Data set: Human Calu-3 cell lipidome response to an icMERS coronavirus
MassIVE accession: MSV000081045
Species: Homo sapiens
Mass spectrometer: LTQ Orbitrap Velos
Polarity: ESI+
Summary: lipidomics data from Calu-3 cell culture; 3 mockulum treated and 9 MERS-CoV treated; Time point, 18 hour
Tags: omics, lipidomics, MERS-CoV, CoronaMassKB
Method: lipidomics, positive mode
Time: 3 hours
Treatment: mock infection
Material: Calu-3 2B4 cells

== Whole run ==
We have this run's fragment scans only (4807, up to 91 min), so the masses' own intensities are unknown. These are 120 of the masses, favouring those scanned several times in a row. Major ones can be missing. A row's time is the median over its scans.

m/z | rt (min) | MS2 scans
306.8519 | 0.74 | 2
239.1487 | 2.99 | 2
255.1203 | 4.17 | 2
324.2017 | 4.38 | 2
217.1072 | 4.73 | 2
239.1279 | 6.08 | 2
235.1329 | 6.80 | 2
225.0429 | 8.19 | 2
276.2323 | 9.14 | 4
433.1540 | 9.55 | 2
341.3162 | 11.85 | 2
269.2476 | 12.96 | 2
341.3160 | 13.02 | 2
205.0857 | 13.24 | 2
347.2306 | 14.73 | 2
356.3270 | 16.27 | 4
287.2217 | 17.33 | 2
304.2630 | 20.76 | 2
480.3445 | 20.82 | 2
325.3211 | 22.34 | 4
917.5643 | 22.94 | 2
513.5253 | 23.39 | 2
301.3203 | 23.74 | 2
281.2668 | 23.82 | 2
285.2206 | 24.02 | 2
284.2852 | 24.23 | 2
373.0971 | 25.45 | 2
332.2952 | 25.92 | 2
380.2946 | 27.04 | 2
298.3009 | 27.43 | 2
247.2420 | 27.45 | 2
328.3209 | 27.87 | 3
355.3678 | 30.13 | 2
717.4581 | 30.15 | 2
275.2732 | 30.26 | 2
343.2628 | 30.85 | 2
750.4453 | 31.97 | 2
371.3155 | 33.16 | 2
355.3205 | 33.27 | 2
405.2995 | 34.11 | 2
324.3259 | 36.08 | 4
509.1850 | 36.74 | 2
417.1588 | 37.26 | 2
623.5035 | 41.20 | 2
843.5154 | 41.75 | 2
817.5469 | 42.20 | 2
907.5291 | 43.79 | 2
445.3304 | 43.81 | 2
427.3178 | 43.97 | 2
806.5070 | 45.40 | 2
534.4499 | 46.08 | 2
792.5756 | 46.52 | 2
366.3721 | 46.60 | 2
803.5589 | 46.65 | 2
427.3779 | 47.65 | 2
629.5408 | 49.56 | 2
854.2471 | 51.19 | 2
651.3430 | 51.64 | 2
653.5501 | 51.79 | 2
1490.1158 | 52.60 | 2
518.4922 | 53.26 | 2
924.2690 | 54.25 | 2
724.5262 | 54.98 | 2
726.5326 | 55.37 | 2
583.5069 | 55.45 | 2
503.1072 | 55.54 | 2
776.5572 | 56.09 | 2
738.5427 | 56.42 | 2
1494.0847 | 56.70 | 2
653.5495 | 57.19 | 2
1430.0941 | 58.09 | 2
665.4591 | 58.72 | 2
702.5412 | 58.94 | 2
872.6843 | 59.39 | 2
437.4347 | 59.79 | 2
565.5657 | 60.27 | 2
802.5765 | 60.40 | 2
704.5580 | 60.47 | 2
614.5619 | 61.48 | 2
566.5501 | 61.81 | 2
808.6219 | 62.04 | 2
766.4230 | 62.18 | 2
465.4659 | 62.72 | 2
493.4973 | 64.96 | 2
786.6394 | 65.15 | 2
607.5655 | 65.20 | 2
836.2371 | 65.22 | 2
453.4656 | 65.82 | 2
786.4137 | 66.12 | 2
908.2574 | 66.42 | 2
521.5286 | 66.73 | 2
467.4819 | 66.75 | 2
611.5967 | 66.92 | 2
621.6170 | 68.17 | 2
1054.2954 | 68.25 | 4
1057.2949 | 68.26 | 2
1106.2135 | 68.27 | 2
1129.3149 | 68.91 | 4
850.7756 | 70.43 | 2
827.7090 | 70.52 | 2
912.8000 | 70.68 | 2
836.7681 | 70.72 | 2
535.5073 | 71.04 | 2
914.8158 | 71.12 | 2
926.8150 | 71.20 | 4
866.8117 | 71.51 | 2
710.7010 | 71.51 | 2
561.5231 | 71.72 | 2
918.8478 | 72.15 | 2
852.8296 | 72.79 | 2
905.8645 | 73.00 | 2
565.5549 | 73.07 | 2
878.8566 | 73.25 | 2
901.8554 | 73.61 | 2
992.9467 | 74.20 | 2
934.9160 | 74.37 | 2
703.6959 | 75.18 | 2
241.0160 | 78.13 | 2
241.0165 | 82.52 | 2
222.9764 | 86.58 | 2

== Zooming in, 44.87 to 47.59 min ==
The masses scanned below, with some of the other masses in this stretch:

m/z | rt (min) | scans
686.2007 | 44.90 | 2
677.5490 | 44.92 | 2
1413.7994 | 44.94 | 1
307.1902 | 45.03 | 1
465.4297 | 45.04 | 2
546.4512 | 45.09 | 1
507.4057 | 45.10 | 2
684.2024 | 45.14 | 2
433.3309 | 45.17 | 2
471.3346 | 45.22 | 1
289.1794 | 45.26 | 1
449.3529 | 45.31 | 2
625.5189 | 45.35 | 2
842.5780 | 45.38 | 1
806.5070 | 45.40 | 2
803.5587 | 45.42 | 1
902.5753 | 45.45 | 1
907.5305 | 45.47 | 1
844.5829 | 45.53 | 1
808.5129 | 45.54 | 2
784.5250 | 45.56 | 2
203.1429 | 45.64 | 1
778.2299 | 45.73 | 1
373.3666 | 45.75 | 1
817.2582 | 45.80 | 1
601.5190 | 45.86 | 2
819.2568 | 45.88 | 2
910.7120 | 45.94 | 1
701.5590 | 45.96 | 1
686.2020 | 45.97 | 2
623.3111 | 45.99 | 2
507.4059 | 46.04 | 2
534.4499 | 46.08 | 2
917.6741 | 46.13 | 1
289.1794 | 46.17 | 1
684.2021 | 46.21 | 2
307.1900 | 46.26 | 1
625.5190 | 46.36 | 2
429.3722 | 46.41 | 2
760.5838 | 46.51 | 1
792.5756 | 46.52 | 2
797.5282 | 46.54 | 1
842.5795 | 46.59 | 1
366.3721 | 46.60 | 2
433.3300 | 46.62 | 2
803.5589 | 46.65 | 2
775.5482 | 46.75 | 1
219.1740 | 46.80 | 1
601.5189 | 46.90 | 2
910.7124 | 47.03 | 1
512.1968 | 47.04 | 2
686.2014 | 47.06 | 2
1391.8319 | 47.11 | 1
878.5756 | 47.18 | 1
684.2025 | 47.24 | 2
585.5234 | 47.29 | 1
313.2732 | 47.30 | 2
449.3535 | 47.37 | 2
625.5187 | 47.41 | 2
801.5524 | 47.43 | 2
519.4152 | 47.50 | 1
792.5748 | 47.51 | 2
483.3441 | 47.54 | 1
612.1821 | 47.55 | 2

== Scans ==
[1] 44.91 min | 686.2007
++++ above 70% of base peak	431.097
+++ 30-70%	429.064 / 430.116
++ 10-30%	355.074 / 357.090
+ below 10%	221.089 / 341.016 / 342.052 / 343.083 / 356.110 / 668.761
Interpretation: Reads as siloxane background ion. A better scan would help confirm this. (p = 0.93)

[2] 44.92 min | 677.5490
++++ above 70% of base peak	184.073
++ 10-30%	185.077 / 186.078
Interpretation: Reads as inorganic or metal-containing ion. A better scan would help confirm this. (p = 0.78)

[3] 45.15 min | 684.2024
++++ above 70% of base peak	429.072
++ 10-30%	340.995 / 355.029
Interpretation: Reads as siloxane background ion. A better scan would help confirm this. (p = 0.93)

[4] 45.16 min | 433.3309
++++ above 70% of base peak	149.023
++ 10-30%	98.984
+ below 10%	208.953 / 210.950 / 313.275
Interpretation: Best ion formula, uncertain: C27H45O4+. (p = 0.58).
Peak formulas, by exact mass: 149.023 = C8H5O3+
Ranked candidates for C27H44O4 [M+H]+: 2-O-decyl 1-O-nonyl benzene-1,2-dicarboxylate, CCCCCCCCCCOC(=O)c1ccccc1C(=O)OCCCCCCCCC, p=16%; other, p=84%

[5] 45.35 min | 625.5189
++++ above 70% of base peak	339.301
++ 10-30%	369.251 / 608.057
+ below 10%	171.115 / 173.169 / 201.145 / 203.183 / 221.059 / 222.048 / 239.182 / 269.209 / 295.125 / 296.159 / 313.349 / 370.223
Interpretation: Composition C41H69O4+; not identified further. A better scan would help confirm this. Much of the strong signal is not assigned to this ion.

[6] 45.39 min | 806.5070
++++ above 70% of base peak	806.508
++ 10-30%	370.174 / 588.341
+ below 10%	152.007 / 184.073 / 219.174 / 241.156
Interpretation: [M+Na]+ of C48H69N3O6; a weak lead is CC(C)Cc1cc(Cn2c(=O)n(Cc3cc(CC(C)C)c(O)c(C(C)(C)C)c3)c(=O)n(Cc3cc(CC(C)C)c(O)c(C(C)(C)C)c3)c2=O)cc(C(C)(C)C)c1O or something close to it. (p = 0.51). Class: Benzene and substituted derivatives.
Peak formulas, by exact mass: 152.007 = C3H3N3NaO3+; 219.174 = C15H23O+; 241.156 = C15H22NaO+; 370.174 = C18H25N3NaO4+; 806.508 = precursor

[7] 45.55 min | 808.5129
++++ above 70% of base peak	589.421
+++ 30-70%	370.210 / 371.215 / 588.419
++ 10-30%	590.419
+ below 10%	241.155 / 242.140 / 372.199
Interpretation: Best ion formula, uncertain: C48H69N3NaO6+. What was isolated is the M+2 isotope of that ion. (p = 0.55)

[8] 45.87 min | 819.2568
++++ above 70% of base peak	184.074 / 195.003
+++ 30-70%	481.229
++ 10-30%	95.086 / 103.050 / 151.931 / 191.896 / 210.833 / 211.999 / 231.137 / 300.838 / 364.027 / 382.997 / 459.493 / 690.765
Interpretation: By mass alone: 103.050 C3H7N2O2+, 95.086 C7H11+. Formula: undetermined. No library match.

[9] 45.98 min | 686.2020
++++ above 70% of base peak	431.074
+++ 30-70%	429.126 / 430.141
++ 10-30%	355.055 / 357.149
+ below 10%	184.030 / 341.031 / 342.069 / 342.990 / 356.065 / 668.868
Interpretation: Reads as siloxane background ion. A better scan would help confirm this. (p = 0.93)

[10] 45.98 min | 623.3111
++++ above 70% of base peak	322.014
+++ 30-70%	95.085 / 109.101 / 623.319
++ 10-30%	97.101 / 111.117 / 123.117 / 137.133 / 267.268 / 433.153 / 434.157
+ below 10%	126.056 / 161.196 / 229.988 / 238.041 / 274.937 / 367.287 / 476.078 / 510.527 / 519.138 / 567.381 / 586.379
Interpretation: By mass alone: 137.133 C10H17+, 123.117 C9H15+, 111.117 C8H15+, 109.101 C8H13+, 97.101 C7H13+, 95.085 C7H11+. Formula: undetermined. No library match.

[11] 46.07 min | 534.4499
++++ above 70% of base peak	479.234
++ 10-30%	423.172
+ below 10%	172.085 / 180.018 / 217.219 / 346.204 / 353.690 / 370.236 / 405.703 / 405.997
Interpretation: Best ion formula, uncertain: C33H60NO4+. A better scan would help confirm this. Much of the strong signal is not assigned to this ion.

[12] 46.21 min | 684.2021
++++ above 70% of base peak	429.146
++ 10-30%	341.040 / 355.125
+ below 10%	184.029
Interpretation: Reads as siloxane background ion. A better scan would help confirm this. (p = 0.93)

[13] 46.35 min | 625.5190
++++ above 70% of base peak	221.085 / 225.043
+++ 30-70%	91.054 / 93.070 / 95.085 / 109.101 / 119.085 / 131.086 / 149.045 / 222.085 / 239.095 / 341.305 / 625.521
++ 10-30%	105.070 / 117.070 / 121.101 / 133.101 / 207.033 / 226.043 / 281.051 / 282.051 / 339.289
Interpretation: By mass alone: 133.101 C10H13+, 131.086 C10H11+, 121.101 C9H13+, 119.085 C9H11+, 117.070 C9H9+, 109.101 C8H13+, 105.070 C8H9+, 95.085 C7H11+, 93.070 C7H9+, 91.054 C7H7+. Commonly read as 91.054 (benzyl or tropylium), though other structures fit. Formula: undetermined. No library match.

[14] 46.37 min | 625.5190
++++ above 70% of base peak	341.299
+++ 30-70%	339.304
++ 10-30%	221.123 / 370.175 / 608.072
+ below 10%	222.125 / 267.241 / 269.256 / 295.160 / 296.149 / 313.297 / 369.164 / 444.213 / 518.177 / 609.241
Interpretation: Composition C41H69O4+; not identified further. A better scan would help confirm this. Much of the strong signal is not assigned to this ion.

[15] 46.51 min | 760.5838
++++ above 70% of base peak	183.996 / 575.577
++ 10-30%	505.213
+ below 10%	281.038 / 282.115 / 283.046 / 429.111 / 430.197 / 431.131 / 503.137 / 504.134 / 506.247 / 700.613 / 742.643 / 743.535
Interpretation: Composition C42H83NO8P+; not identified further. A better scan would help confirm this.

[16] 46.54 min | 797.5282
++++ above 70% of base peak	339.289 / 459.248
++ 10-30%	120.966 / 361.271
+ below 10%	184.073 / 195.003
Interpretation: Best ion formula, uncertain: C42H79NaO10P+.
Peak formulas, by exact mass: 195.003 = C3H9NaO6P+; 339.289 = C21H39O3+; 361.271 = C21H38NaO3+; 459.248 = C21H41NaO7P+

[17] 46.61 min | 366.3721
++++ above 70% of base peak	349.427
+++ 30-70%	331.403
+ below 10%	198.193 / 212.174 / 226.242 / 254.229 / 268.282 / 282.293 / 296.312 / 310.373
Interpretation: Composition C24H48NO+; not identified further. A better scan would help confirm this. Much of the strong signal is not assigned to this ion.

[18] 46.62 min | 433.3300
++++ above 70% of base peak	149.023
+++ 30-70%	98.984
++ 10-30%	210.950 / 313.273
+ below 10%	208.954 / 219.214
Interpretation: Best ion formula, uncertain: C27H45O4+. (p = 0.58).
Peak formulas, by exact mass: 149.023 = C8H5O3+; 313.273 = C19H37O3+
Ranked candidates for C27H44O4 [M+H]+: 2-O-decyl 1-O-nonyl benzene-1,2-dicarboxylate, CCCCCCCCCCOC(=O)c1ccccc1C(=O)OCCCCCCCCC, p=16%; other, p=84%

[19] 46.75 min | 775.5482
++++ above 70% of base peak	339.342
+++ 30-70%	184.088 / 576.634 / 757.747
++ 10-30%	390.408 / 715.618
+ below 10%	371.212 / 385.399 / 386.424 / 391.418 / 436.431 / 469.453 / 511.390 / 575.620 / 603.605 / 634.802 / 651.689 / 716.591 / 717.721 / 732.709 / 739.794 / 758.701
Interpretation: Best ion formula, uncertain: C42H80O10P+. A better scan would help confirm this. Much of the strong signal is not assigned to this ion.

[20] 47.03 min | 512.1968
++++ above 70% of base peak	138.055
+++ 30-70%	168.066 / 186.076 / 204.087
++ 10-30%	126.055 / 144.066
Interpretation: [M+H-H2O]+ of C20H35NO15; a weak lead is globo-H, CC(=O)NC1C(O)OC(CO)C(O)C1OC1OC(CO)C(O)C(O)C1OC1OC(C)C(O)C(O)C1O or something close to it. (p = 0.52). Class: Organooxygen compounds.
Peak formulas, by exact mass: 126.055 = C6H8NO2+; 138.055 = C7H8NO2+; 144.066 = C6H10NO3+; 168.066 = C8H10NO3+; 186.076 = C8H12NO4+; 204.087 = C8H14NO5+
Ranked candidates for C20H35NO15 [M+H-H2O]+: globo-H, CC(=O)NC1C(O)OC(CO)C(O)C1OC1OC(CO)C(O)C(O)C1OC1OC(C)C(O)C(O)C1O, p=31%; Glycan Le-X Trisaccharide, CC(=O)NC1C(O)OC(CO)C(OC2OC(CO)C(O)C(O)C2O)C1OC1OC(C)C(O)C(O)C1O, p=8%; Glycan Le-A Trisaccharide, CC(=O)NC1C(O)OC(CO)C(OC2OC(C)C(O)C(O)C2O)C1OC1OC(CO)C(O)C(O)C1O, p=6%; other, p=55%

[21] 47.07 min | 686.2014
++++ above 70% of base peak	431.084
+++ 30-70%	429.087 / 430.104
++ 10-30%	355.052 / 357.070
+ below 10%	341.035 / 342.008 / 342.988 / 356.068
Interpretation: Reads as siloxane background ion. A better scan would help confirm this. (p = 0.93)

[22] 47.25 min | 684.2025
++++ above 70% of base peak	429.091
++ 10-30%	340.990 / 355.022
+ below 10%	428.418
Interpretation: Reads as siloxane background ion. A better scan would help confirm this. (p = 0.93)

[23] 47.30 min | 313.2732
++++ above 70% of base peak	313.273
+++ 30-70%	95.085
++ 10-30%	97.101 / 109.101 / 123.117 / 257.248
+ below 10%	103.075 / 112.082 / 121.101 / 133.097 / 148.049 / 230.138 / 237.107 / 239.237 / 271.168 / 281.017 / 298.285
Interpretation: Likely the lipid MG 16:0 (C19H38O4, [M+H-H2O]+). (p = 0.71).
Peak formulas, by exact mass: 95.085 = C7H11+; 97.101 = C7H13+; 103.075 = C5H11O2+; 109.101 = C8H13+; 121.101 = C9H13+; 123.117 = C9H15+; 239.237 = C16H31O+ (loss of C3H6O2); 257.248 = C16H33O2+ (loss of C3H4O); 313.273 = precursor

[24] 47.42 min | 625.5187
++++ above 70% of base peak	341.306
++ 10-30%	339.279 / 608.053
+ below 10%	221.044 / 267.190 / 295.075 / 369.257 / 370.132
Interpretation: Best ion formula, uncertain: C41H69O4+. A better scan would help confirm this. (p = 0.77).
Peak formulas, by exact mass: 341.306 = C21H41O3+

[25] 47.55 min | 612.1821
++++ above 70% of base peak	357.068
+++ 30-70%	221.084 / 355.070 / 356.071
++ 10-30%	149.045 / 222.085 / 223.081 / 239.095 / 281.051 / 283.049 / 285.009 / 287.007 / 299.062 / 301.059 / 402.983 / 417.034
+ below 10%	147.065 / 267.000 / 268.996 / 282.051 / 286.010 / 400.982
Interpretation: By mass alone: 147.065 C6H11O4+. Formula: undetermined. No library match.

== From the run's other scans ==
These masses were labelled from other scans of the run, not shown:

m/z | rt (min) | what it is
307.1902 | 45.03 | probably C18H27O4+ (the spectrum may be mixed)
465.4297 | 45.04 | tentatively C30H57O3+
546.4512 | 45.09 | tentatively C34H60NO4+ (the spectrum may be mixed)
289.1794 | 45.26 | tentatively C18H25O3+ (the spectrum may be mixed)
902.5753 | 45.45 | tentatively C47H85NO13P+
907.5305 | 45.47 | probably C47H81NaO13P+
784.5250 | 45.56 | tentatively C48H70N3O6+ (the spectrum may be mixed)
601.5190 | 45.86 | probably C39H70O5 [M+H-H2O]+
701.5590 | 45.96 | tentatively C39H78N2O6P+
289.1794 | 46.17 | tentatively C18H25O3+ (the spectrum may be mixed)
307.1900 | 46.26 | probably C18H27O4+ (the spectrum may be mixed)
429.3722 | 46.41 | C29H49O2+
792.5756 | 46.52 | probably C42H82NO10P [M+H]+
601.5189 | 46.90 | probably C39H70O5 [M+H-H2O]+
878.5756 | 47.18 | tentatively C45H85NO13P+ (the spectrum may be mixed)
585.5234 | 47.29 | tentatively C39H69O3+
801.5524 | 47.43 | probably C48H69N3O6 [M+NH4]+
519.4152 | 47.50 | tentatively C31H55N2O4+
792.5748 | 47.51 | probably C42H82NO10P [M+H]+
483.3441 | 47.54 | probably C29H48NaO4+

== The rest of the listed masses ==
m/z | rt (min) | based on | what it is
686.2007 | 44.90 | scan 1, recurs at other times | probably a siloxane background ion (perhaps background, or a peak's tail)
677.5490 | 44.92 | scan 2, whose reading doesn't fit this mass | unknown
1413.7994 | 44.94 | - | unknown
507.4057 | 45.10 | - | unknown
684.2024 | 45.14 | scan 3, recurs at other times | probably a siloxane background ion (perhaps background, or a peak's tail)
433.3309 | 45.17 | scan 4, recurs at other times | tentatively C27H45O4+ (perhaps background, or a peak's tail)
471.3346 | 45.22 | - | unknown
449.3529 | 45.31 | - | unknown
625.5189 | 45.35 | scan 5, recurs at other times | probably C41H69O4+ (the spectrum may be mixed) (perhaps background, or a peak's tail)
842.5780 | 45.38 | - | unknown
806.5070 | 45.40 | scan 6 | tentatively CC(C)Cc1cc(Cn2c(=O)n(Cc3cc(CC(C)C)c(O)c(C(C)(C)C)c3)c(=O)n(Cc3cc(CC(C)C)c(O)c(C(C)(C)C)c3)c2=O)cc(C(C)(C)C)c1O or an isomer, C48H69N3O6 [M+Na]+, usually a lab contaminant
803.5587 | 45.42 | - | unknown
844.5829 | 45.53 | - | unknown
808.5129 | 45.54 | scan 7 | perhaps an isotope peak of C48H69N3NaO6+
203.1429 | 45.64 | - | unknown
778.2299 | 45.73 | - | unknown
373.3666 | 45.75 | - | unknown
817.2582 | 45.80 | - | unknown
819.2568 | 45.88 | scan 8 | unknown
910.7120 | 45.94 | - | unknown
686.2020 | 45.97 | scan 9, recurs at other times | probably a siloxane background ion (perhaps background, or a peak's tail)
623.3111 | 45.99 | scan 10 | unknown
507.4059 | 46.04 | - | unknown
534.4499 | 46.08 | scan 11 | tentatively C33H60NO4+ (the spectrum may be mixed)
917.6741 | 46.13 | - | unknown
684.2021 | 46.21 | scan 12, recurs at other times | probably a siloxane background ion (perhaps background, or a peak's tail)
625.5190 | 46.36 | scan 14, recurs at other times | probably C41H69O4+ (the spectrum may be mixed) (perhaps background, or a peak's tail)
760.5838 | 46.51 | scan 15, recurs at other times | probably C42H83NO8P+ (perhaps background, or a peak's tail)
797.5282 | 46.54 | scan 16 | tentatively C42H79NaO10P+
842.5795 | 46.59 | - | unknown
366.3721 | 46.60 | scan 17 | probably C24H48NO+ (the spectrum may be mixed)
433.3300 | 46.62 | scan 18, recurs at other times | tentatively C27H45O4+ (perhaps background, or a peak's tail)
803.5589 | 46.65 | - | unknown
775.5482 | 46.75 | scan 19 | tentatively C42H80O10P+ (the spectrum may be mixed)
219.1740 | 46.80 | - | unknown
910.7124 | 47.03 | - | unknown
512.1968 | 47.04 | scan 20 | tentatively globo-H or an isomer, C20H35NO15 [M+H-H2O]+
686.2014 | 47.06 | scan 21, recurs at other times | probably a siloxane background ion (perhaps background, or a peak's tail)
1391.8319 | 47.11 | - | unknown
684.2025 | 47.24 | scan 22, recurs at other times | probably a siloxane background ion (perhaps background, or a peak's tail)
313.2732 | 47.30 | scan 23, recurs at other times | likely MG 16:0, C19H38O4 [M+H-H2O]+ (perhaps background, or a peak's tail)
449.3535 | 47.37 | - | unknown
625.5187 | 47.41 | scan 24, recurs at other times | tentatively C41H69O4+ (perhaps background, or a peak's tail)
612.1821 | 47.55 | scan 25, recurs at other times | unknown (perhaps background, or a peak's tail)